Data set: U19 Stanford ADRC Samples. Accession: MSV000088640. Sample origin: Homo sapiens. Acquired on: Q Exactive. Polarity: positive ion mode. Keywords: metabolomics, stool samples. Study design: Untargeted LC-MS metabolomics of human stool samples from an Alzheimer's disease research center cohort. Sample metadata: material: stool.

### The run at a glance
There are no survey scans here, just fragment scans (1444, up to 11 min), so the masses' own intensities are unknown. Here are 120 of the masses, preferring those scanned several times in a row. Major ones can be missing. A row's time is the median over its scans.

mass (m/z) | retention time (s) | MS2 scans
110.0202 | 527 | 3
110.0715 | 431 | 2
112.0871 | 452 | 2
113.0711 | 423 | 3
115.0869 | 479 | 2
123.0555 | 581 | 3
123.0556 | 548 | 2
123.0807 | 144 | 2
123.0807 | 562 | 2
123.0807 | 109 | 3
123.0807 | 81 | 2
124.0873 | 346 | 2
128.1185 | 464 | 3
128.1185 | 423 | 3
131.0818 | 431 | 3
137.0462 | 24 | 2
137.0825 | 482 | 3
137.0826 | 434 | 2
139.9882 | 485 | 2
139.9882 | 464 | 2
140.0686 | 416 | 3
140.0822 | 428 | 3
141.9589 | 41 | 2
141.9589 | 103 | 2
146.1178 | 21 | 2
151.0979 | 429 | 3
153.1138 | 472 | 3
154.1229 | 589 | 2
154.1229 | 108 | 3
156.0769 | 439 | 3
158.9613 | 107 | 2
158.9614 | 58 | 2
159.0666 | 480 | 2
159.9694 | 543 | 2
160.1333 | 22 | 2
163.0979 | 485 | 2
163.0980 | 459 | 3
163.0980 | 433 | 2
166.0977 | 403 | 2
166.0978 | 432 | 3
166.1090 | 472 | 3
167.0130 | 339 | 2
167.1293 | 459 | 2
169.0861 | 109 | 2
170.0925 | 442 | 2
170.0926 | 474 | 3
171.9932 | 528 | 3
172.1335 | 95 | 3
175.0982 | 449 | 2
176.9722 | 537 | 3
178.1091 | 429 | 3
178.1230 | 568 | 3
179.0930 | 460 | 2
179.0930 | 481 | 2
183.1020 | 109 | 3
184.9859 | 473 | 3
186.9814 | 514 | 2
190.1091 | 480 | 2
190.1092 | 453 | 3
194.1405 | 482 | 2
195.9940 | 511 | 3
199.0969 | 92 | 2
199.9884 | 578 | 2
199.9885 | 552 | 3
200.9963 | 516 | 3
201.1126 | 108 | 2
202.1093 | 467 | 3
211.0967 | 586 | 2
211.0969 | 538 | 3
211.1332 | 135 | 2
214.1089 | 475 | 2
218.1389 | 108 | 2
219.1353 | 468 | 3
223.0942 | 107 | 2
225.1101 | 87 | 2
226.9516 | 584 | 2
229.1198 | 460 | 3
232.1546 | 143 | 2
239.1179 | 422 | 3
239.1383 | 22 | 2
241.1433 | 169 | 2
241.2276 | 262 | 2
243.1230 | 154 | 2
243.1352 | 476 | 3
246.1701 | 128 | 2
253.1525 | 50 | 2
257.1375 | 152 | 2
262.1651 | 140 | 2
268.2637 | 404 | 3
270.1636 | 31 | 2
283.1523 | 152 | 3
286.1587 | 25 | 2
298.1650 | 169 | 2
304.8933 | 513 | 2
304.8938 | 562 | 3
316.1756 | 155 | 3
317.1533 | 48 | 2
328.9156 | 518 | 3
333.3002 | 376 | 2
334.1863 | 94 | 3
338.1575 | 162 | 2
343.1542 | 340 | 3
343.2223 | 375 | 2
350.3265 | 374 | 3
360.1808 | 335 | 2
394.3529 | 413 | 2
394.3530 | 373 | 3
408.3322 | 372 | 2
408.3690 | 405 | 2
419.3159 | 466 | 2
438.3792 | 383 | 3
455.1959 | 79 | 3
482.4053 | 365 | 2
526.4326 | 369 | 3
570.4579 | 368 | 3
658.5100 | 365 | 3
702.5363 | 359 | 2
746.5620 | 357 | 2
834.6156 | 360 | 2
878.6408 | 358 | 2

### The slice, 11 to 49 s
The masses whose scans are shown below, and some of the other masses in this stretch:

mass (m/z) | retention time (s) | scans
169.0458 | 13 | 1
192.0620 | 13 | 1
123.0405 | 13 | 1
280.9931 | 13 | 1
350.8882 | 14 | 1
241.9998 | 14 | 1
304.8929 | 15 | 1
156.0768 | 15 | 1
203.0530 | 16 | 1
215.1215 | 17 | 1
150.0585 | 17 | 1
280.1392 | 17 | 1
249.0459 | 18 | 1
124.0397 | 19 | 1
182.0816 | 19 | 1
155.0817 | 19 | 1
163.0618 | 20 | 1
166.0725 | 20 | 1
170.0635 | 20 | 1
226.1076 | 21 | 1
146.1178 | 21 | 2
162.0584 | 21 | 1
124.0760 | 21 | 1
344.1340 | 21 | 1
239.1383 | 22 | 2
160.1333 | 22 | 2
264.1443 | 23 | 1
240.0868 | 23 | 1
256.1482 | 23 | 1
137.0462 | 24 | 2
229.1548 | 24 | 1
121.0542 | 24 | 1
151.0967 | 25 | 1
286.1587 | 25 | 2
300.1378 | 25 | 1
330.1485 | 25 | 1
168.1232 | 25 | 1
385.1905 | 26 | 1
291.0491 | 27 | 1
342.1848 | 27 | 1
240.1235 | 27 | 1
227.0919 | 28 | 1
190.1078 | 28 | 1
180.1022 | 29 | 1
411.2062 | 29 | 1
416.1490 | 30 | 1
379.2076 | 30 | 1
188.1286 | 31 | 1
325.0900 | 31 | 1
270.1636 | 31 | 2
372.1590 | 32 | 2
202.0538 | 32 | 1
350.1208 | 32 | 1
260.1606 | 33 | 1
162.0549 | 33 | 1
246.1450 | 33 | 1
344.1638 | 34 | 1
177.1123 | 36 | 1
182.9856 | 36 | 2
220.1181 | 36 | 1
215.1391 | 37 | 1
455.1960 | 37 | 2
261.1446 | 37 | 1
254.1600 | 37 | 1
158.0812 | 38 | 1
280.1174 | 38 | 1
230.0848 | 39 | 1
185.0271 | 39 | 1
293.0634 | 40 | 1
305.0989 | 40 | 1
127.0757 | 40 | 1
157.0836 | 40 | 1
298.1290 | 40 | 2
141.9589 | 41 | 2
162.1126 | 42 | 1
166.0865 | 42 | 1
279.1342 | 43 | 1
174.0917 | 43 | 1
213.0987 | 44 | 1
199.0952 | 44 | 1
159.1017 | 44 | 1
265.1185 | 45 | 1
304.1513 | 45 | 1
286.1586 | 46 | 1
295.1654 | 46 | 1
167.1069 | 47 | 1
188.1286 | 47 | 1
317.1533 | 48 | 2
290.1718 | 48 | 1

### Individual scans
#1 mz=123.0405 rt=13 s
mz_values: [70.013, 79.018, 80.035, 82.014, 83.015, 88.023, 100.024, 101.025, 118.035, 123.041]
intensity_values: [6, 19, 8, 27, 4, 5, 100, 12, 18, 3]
Probably not a sample metabolite as such: magnesium adduct ion, MgC4H7N2O+. (p = 0.60)

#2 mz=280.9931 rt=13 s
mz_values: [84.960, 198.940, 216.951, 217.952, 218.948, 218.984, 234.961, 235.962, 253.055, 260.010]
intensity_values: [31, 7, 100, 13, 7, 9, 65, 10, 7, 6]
Likely inorganic or metal-containing ion. (p = 0.80)

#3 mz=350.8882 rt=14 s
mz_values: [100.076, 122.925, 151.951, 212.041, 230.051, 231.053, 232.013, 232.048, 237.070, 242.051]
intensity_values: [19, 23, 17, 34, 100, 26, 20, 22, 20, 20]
Small ions: 100.076 C5H10NO+. No formula scored well. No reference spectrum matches.

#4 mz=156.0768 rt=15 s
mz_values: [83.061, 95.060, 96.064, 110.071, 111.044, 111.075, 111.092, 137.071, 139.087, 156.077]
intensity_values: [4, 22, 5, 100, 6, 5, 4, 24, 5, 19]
Likely histidine, NC(Cc1c[nH]cn1)C(=O)O (C6H9N3O2, [M+H]+). (p = 0.83). Likely class: Carboxylic acids and derivatives.
Peak assignments:
  m/z 156.077 C6H10N3O2+ (precursor)
  m/z 110.071 C5H8N3+ histidine immonium
  m/z 95.060 C5H7N2+
Possible structures for C6H9N3O2 [M+H]+ (probability):
  0.83 histidine, NC(Cc1c[nH]cn1)C(=O)O
  0.17 none of these

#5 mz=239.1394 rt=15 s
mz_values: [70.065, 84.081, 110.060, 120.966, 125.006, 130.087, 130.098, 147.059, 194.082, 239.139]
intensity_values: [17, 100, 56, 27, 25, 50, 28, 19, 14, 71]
Tentative composition C12H19N2O3+. (p = 0.89). Likely class: Carboxylic acids and derivatives.
Peak assignments:
  m/z 239.139 C12H19N2O3+ (precursor)
  m/z 194.082 C10H12NO3+
  m/z 130.087 C6H12NO2+
  m/z 110.060 C6H8NO+
  m/z 84.081 C5H10N+
  m/z 70.065 C4H8N+

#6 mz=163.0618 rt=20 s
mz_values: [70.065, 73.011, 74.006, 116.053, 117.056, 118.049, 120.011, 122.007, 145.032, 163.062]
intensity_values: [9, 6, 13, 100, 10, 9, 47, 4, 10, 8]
[M+H]+ of C6H11NO2S; best candidate, uncertain: S-allyl-L-cysteine, C=CCSCC(N)C(=O)O. (p = 0.54) Likely class: Carboxylic acids and derivatives. What was isolated is the M+1 isotope of that ion.

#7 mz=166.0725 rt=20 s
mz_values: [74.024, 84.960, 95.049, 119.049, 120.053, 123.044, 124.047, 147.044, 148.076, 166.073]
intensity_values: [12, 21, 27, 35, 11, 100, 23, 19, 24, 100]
Tentative composition C6H8N5O+.

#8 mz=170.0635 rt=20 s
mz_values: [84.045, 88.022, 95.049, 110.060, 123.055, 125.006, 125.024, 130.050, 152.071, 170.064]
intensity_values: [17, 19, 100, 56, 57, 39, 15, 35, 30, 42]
Tentative composition C8H12NOS+. May be an in-source fragment. (p = 0.69).
Peak assignments:
  m/z 170.064 C8H12NOS+ (precursor)
  m/z 125.006 C6H5OS+
  m/z 110.060 C6H8NO+
  m/z 95.049 C6H7O+
  m/z 88.022 C3H6NS+
  m/z 84.045 C4H6NO+

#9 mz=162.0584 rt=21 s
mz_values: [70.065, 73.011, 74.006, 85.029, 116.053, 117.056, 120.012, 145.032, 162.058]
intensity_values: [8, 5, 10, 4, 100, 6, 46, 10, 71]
[M+H]+ of C6H11NO2S; best candidate, uncertain: S-allyl-L-cysteine, C=CCSCC(N)C(=O)O. (p = 0.58). Likely class: Carboxylic acids and derivatives.
Peak assignments:
  m/z 162.058 C6H12NO2S+ (precursor)
  m/z 145.032 C6H9O2S+
  m/z 120.012 C3H6NO2S+
  m/z 116.053 C5H10NS+
  m/z 85.029 C4H5O2+
  m/z 74.006 C2H4NS+
  m/z 73.011 C3H5S+
  m/z 70.065 C4H8N+
Possible structures for C6H11NO2S [M+H]+ (probability):
  0.58 S-allyl-L-cysteine, C=CCSCC(N)C(=O)O
  0.05 6-methylthiomorpholine-3-carboxylic acid, CC1CNC(C(=O)O)CS1
  0.03 5-methylthiomorpholine-3-carboxylic acid, CC1CSCC(C(=O)O)N1
  0.34 none of these

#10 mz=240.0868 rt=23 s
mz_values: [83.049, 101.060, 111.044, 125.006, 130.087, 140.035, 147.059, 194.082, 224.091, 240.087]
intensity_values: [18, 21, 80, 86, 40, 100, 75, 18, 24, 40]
C11H14NO5+; most likely C11H13NO5 as [M+H]+. No structure assigned.

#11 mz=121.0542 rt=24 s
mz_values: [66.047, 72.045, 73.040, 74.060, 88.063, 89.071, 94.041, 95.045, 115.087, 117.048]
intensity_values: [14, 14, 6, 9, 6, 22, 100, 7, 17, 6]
Small ions: 74.060 C3H8NO+. No formula scored well. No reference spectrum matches.

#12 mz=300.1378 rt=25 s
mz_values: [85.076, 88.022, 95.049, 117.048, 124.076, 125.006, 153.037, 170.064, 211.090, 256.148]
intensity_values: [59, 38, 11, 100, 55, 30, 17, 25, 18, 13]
C13H22N3O3S+; most likely C13H21N3O3S as [M+H]+. No structure assigned. (p = 0.86).
Peak assignments:
  m/z 256.148 C12H22N3OS+
  m/z 211.090 C10H15N2OS+
  m/z 170.064 C8H12NOS+
  m/z 153.037 C8H9OS+
  m/z 125.006 C6H5OS+
  m/z 124.076 C7H10NO+
  m/z 117.048 C4H9N2S+
  m/z 95.049 C6H7O+
  m/z 88.022 C3H6NS+
  m/z 85.076 C4H9N2+

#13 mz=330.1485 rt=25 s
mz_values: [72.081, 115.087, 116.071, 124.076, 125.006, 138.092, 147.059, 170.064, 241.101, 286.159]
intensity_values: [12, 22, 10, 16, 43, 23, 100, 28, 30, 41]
Tentative composition C14H24N3O4S+. (p = 0.63).
Peak assignments:
  m/z 286.159 C13H24N3O2S+
  m/z 241.101 C11H17N2O2S+
  m/z 170.064 C8H12NOS+
  m/z 147.059 C5H11N2OS+
  m/z 138.092 C8H12NO+
  m/z 125.006 C6H5OS+
  m/z 124.076 C7H10NO+
  m/z 116.071 C5H10NO2+
  m/z 115.087 C5H11N2O+
  m/z 72.081 C4H10N+

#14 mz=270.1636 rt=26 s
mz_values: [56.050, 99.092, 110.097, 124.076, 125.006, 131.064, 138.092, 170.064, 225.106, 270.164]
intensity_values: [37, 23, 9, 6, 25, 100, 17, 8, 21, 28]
[M+H]+ of C13H23N3OS; best candidate, uncertain: C=C(NC)NCCSCc1ccc(CN(C)C)o1. (p = 0.53). Likely class: Organonitrogen compounds.
Peak assignments:
  m/z 270.164 C13H24N3OS+ (precursor)
  m/z 225.106 C11H17N2OS+
  m/z 170.064 C8H12NOS+
  m/z 138.092 C8H12NO+
  m/z 131.064 C5H11N2S+
  m/z 125.006 C6H5OS+
  m/z 124.076 C7H10NO+
  m/z 110.097 C7H12N+
  m/z 99.092 C5H11N2+
  m/z 56.050 C3H6N+
Possible structures for C13H23N3OS [M+H]+ (probability):
  0.53 C=C(NC)NCCSCc1ccc(CN(C)C)o1
  0.47 none of these

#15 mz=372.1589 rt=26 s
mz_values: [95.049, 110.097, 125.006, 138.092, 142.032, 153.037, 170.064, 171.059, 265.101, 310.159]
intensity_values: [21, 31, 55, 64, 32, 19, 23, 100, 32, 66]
Tentative composition C16H26N3O5S+. (p = 0.78).
Peak assignments:
  m/z 310.159 C15H24N3O2S+
  m/z 265.101 C13H17N2O2S+
  m/z 171.059 C7H11N2OS+
  m/z 170.064 C8H12NOS+
  m/z 153.037 C8H9OS+
  m/z 142.032 C6H8NOS+
  m/z 138.092 C8H12NO+
  m/z 125.006 C6H5OS+
  m/z 110.097 C7H12N+
  m/z 95.049 C6H7O+

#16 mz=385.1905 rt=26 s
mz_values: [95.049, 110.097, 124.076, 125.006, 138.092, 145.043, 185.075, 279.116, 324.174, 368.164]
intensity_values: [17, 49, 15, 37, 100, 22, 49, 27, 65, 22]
Tentative composition C17H29N4O4S+. (p = 0.62).
Peak assignments:
  m/z 368.164 C17H26N3O4S+
  m/z 324.174 C16H26N3O2S+
  m/z 279.116 C14H19N2O2S+
  m/z 185.075 C8H13N2OS+
  m/z 145.043 C5H9N2OS+
  m/z 138.092 C8H12NO+
  m/z 125.006 C6H5OS+
  m/z 124.076 C7H10NO+
  m/z 110.097 C7H12N+
  m/z 95.049 C6H7O+

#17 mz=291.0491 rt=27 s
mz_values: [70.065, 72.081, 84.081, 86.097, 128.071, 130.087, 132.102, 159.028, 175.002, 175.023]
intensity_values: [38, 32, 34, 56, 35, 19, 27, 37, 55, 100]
[M+K]+ of C10H12N4O4; a weak lead is Deoxyinosine, O=c1[nH]cnc2c1ncn2C1CC(O)C(CO)O1 or something close to it. Another ion of the same compound would help confirm this. (p = 0.54).
Peak assignments:
  m/z 128.071 C6H10NO2+
  m/z 84.081 C5H10N+
  m/z 72.081 C4H10N+
  m/z 70.065 C4H8N+

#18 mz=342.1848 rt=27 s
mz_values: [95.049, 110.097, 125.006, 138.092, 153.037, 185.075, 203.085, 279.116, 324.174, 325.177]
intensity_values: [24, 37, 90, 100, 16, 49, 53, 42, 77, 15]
Tentative composition C16H28N3O3S+. (p = 0.69).
Peak assignments:
  m/z 324.174 C16H26N3O2S+
  m/z 279.116 C14H19N2O2S+
  m/z 203.085 C8H15N2O2S+
  m/z 185.075 C8H13N2OS+
  m/z 153.037 C8H9OS+
  m/z 138.092 C8H12NO+
  m/z 125.006 C6H5OS+
  m/z 110.097 C7H12N+
  m/z 95.049 C6H7O+

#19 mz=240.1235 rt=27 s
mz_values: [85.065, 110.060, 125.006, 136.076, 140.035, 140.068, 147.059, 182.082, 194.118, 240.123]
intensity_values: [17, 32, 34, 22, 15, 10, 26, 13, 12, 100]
C12H18NO4+; most likely C12H17NO4 as [M+H]+. No structure assigned. (p = 0.84).
Peak assignments:
  m/z 240.123 C12H18NO4+ (precursor)
  m/z 194.118 C11H16NO2+
  m/z 182.082 C9H12NO3+
  m/z 140.035 C6H6NO3+
  m/z 136.076 C8H10NO+
  m/z 110.060 C6H8NO+
  m/z 85.065 C5H9O+
Possible structures for C12H17NO4 [M+H]+ (probability):
  0.20 CC(CO)NC(Cc1ccc(O)cc1)C(=O)O
  0.80 none of these

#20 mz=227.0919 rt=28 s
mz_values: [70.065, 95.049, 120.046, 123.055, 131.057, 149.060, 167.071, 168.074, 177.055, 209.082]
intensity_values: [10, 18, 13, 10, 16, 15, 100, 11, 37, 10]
Precursor loses C2H4O2 to 167.071, C5H8O4 to 95.049. Small ions: 123.055 C6H7N2O+, 95.049 C6H7O+, 70.065 C4H8N+. No formula scored well. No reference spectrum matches.

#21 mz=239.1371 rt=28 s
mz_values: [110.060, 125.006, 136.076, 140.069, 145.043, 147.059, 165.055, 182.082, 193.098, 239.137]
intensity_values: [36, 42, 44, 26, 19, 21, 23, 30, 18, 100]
Tentative composition C10H20N2NaO3+. A better scan would help confirm this.

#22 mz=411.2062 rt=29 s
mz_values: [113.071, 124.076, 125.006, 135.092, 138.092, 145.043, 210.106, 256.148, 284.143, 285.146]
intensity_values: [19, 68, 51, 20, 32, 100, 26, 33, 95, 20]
Small ions: 138.092 C8H12NO+, 135.092 C8H11N2+, 124.076 C7H10NO+, 113.071 C5H9N2O+. Candidate ion formulas, none certain: C19H31N4O4S+, score 0.44. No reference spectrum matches.

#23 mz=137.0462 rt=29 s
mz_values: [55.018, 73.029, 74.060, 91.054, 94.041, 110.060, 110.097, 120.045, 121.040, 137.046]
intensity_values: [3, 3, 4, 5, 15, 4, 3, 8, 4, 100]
Tentative composition C5H5N4O+. A better scan would help confirm this.

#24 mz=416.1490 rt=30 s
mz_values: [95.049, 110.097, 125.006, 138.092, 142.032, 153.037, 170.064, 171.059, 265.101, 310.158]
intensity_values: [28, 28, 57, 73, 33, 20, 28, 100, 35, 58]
Candidate ion formulas, none certain: C17H26N3O7S+, score 0.65. The first would be C17H25N3O7S as [M+H]+. If C17H26N3O7S+: peaks explained: 310.158 C15H24N3O2S+, 265.101 C13H17N2O2S+, 171.059 C7H11N2OS+, 170.064 C8H12NOS+, 153.037 C8H9OS+, 142.032 C6H8NOS+, 138.092 C8H12NO+, 125.006 C6H5OS+, 110.097 C7H12N+, 95.049 C6H7O+. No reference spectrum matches.

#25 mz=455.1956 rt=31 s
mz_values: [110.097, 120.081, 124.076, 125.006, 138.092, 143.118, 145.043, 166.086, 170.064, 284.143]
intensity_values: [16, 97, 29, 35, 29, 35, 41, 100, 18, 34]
Small ions: 143.118 C7H15N2O+, 138.092 C8H12NO+, 124.076 C7H10NO+, 120.081 C8H10N+, 110.097 C7H12N+. Candidate ion formulas, none certain: C20H31N4O6S+, score 0.10. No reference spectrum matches.

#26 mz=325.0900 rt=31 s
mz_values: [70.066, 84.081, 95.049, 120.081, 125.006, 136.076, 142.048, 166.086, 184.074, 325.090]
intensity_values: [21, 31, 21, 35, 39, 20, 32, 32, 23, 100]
Small ions: 136.076 C8H10NO+, 120.081 C8H10N+, 95.049 C6H7O+, 84.081 C5H10N+, 70.066 C4H8N+. No formula scored well. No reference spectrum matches.

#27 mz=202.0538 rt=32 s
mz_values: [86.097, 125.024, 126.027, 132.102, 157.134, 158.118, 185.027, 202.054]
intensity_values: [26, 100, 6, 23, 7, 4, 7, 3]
Candidate ion formulas, none certain: C8H12NO3S+, score 0.62. The first would be C8H11NO3S as [M+H]+. If C8H12NO3S+: assigned ions: 185.027 C8H9O3S+, 125.024 C6H5O3+, 86.097 C5H12N+. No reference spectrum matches.

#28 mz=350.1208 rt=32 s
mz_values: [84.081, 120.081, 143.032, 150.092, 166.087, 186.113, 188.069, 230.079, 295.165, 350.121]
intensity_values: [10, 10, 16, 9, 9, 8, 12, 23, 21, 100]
C15H21NNaO7+; most likely C15H21NO7 as [M+Na]+. No structure assigned. (p = 0.91). Likely class: Carboxylic acids and derivatives. A better scan would help confirm this.
Peak assignments:
  m/z 350.121 C15H21NNaO7+ (precursor)
  m/z 230.079 C11H13NNaO3+
  m/z 188.069 C9H11NNaO2+
  m/z 186.113 C9H16NO3+
  m/z 166.087 C9H12NO2+
  m/z 150.092 C9H12NO+
  m/z 143.032 C4H8NaO4+
  m/z 120.081 C8H10N+
  m/z 84.081 C5H10N+

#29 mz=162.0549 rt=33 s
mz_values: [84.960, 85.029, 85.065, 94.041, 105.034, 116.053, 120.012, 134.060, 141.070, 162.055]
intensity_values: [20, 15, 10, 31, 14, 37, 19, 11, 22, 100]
Tentative composition C9H8NO2+.

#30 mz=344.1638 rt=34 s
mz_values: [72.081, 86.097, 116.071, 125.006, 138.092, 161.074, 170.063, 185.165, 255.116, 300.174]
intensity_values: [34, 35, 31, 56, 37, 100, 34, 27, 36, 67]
Tentative composition C15H26N3O4S+. (p = 0.78).
Peak assignments:
  m/z 300.174 C14H26N3O2S+
  m/z 255.116 C12H19N2O2S+
  m/z 185.165 C10H21N2O+
  m/z 170.063 C8H12NOS+
  m/z 161.074 C6H13N2OS+
  m/z 138.092 C8H12NO+
  m/z 125.006 C6H5OS+
  m/z 116.071 C5H10NO2+
  m/z 86.097 C5H12N+
  m/z 72.081 C4H10N+

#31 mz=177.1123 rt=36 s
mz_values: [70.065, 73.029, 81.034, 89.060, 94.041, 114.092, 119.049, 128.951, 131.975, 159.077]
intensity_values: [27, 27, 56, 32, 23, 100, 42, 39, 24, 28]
Small ions: 114.092 C6H12NO+, 89.060 C4H9O2+, 73.029 C3H5O2+, 70.065 C4H8N+. No formula scored well. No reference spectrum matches.

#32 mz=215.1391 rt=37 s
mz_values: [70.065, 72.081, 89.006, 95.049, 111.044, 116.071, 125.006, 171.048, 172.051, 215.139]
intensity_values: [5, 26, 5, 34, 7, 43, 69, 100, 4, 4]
C10H19N2O3+; most likely C10H18N2O3 as [M+H]+. No structure assigned. Some main peaks are unassigned, so the spectrum may be mixed.

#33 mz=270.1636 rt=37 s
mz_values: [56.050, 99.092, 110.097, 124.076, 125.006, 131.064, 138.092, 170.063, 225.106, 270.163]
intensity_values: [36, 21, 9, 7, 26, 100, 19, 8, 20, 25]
[M+H]+ of C13H23N3OS; best candidate, uncertain: C=C(NC)NCCSCc1ccc(CN(C)C)o1. (p = 0.52). Likely class: Organonitrogen compounds.
Peak assignments:
  m/z 270.163 C13H24N3OS+ (precursor)
  m/z 225.106 C11H17N2OS+
  m/z 170.063 C8H12NOS+
  m/z 138.092 C8H12NO+
  m/z 131.064 C5H11N2S+
  m/z 125.006 C6H5OS+
  m/z 124.076 C7H10NO+
  m/z 110.097 C7H12N+
  m/z 99.092 C5H11N2+
  m/z 56.050 C3H6N+
Possible structures for C13H23N3OS [M+H]+ (probability):
  0.52 C=C(NC)NCCSCc1ccc(CN(C)C)o1
  0.48 none of these

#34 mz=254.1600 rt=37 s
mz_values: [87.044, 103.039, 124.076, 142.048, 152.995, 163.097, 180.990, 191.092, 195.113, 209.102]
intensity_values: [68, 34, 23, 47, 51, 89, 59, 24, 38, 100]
Tentative composition C10H24NO6+. (p = 0.63).
Peak assignments:
  m/z 209.102 C8H17O6+
  m/z 191.092 C8H15O5+
  m/z 163.097 C7H15O4+
  m/z 124.076 C7H10NO+
  m/z 103.039 C4H7O3+
  m/z 87.044 C4H7O2+

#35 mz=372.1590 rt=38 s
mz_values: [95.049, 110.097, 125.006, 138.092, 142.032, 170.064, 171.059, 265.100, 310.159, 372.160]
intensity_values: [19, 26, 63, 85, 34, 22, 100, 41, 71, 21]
Tentative composition C16H26N3O5S+. (p = 0.78).
Peak assignments:
  m/z 372.160 C16H26N3O5S+ (precursor)
  m/z 310.159 C15H24N3O2S+
  m/z 265.100 C13H17N2O2S+
  m/z 171.059 C7H11N2OS+
  m/z 170.064 C8H12NOS+
  m/z 142.032 C6H8NOS+
  m/z 138.092 C8H12NO+
  m/z 125.006 C6H5OS+
  m/z 110.097 C7H12N+
  m/z 95.049 C6H7O+

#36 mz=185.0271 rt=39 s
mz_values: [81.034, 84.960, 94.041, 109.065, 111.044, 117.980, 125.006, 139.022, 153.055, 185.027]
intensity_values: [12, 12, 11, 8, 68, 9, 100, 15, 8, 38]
Tentative composition C8H9O3S+. (p = 0.68).
Peak assignments:
  m/z 185.027 C8H9O3S+ (precursor)
  m/z 153.055 C8H9O3+
  m/z 139.022 C7H7OS+
  m/z 125.006 C6H5OS+
  m/z 111.044 C6H7O2+
  m/z 109.065 C7H9O+
  m/z 94.041 C6H6O+•
  m/z 81.034 C5H5O+
Possible structures for C8H8O3S [M+H]+ (probability):
  0.26 2-(4-hydroxyphenyl)sulfanylacetic acid, O=C(O)CSc1ccc(O)cc1
  0.74 none of these

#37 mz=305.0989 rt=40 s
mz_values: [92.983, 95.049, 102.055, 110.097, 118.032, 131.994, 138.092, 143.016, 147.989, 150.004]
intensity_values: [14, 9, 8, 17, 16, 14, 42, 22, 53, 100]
Tentative composition C12H21N2O3S2+. (p = 0.59).
Peak assignments:
  m/z 150.004 C4H8NOS2+
  m/z 147.989 C4H6NOS2+
  m/z 143.016 C6H7O2S+
  m/z 138.092 C8H12NO+
  m/z 131.994 C4H6NS2+
  m/z 118.032 C4H8NOS+
  m/z 110.097 C7H12N+
  m/z 102.055 C4H8NO2+
  m/z 95.049 C6H7O+
  m/z 92.983 C2H5S2+

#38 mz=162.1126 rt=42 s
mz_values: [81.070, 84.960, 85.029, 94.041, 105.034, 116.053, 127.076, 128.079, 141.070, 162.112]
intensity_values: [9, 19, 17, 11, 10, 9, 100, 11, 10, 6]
C7H16NO3+; most likely C7H12O3 as [M+NH4]+. No structure assigned. (p = 0.90).
Peak assignments:
  m/z 162.112 C7H16NO3+ (precursor)
  m/z 127.076 C7H11O2+
  m/z 94.041 C6H6O+•
  m/z 85.029 C4H5O2+
  m/z 81.070 C6H9+

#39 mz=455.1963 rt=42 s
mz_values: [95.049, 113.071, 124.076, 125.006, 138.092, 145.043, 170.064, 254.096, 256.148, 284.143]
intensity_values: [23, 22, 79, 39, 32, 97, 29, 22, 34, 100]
Small ions: 138.092 C8H12NO+, 124.076 C7H10NO+, 113.071 C5H9N2O+, 95.049 C6H7O+. Candidate ion formulas, none certain: C20H31N4O6S+, score 0.49. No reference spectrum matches.

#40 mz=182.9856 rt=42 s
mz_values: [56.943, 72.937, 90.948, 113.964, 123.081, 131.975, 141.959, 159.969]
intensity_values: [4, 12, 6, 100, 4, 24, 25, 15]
Likely inorganic or metal-containing ion. (p = 0.80)

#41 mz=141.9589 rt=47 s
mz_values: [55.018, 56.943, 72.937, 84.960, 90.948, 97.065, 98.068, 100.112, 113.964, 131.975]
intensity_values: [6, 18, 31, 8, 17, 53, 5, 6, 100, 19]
Probably not a sample metabolite as such: iron adduct ion, FeC3H4NO2+. (p = 0.97)

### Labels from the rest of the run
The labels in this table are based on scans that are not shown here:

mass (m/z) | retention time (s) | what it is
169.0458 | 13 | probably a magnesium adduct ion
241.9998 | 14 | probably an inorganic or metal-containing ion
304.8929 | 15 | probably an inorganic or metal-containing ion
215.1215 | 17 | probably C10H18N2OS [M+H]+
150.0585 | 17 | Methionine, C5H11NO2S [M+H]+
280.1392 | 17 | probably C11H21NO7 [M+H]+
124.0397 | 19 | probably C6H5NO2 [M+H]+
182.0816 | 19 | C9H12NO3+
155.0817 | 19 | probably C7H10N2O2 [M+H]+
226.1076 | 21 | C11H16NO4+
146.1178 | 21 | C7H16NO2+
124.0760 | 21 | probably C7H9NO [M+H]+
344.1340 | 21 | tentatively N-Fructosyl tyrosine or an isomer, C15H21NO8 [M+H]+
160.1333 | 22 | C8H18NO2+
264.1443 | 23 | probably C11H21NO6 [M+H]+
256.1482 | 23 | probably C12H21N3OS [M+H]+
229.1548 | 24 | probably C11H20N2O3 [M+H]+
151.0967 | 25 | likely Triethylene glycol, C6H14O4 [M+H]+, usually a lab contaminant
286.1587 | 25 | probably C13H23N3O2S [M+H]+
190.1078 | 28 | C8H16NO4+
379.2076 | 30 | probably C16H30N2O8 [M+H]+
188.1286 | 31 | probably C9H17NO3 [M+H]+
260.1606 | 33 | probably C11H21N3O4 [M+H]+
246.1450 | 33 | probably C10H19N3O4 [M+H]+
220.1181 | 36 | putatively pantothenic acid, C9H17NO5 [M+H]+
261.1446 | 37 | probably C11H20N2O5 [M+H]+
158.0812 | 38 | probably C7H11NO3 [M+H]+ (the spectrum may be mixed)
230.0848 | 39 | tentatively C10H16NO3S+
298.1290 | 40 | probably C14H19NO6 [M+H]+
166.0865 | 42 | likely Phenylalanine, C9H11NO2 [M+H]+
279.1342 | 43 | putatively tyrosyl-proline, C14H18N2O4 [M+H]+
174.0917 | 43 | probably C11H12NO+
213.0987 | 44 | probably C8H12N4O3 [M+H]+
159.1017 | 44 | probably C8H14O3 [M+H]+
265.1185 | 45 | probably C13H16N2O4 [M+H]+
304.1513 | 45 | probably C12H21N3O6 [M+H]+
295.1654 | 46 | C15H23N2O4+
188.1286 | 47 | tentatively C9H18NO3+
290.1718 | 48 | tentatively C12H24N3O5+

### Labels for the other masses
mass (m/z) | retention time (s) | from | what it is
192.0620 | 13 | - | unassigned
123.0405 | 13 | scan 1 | probably a magnesium adduct ion
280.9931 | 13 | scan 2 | probably an inorganic or metal-containing ion
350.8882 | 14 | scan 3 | unassigned
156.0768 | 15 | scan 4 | likely histidine, C6H9N3O2 [M+H]+
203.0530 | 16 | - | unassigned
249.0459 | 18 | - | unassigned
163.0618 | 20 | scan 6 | perhaps an isotope peak of C6H12NO2S+
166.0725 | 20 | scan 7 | tentatively C6H8N5O+
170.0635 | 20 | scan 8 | tentatively C8H12NOS+
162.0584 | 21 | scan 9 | tentatively S-allyl-L-cysteine, C6H11NO2S [M+H]+
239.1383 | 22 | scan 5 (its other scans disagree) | tentatively C12H19N2O3+
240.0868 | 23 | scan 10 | probably C11H13NO5 [M+H]+
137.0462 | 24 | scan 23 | tentatively C5H5N4O+
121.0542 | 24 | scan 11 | unassigned
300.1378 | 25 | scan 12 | probably C13H21N3O3S [M+H]+
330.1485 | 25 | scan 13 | tentatively C14H24N3O4S+
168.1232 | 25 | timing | probably [M+NH4]+ of the molecule that gives 151.0967 (likely Triethylene glycol), usually a lab contaminant
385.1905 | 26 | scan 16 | tentatively C17H29N4O4S+
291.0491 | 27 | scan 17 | tentatively Deoxyinosine or an isomer, C10H12N4O4 [M+K]+
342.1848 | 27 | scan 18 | tentatively C16H28N3O3S+
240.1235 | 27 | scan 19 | probably C12H17NO4 [M+H]+
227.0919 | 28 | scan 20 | unassigned
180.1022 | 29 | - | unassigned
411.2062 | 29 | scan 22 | unassigned
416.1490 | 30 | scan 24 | unassigned
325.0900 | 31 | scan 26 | unassigned
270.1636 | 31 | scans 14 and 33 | tentatively C=C(NC)NCCSCc1ccc(CN(C)C)o1, C13H23N3OS [M+H]+
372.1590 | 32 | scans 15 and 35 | tentatively C16H26N3O5S+
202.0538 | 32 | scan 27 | unassigned
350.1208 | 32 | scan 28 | probably C15H21NO7 [M+Na]+
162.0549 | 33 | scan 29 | tentatively C9H8NO2+
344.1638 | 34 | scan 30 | tentatively C15H26N3O4S+
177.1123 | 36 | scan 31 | unassigned
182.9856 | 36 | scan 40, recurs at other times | probably an inorganic or metal-containing ion (perhaps background, or a peak's tail)
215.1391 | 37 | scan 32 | probably C10H18N2O3 [M+H]+ (the spectrum may be mixed)
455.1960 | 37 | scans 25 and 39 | unassigned
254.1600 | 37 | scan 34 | tentatively C10H24NO6+
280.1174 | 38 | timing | probably [M+H-H2O]+ of the molecule that gives 298.1290 (C14H19NO6)
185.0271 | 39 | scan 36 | tentatively C8H9O3S+
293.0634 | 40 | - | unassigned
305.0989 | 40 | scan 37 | tentatively C12H21N2O3S2+
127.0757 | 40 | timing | probably [M+H-H2O]+ of the molecule that gives 162.1126 (C7H12O3)
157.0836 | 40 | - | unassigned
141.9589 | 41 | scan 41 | probably an iron adduct ion
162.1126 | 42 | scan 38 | probably C7H12O3 [M+NH4]+
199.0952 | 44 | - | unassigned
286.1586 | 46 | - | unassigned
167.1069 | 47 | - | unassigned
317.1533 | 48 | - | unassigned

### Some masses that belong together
- At 25 s, 2 masses probably come from one molecule, likely Triethylene glycol (C6H14O4), usually a lab contaminant: 151.0967 [M+H]+ and 168.1232 [M+NH4]+.
- At 40 s, 2 masses probably come from one molecule, C14H19NO6: 298.1290 [M+H]+ and 280.1174 [M+H-H2O]+.
- At 42 s, 2 masses probably come from one molecule, C7H12O3: 162.1126 [M+NH4]+ and 127.0757 [M+H-H2O]+.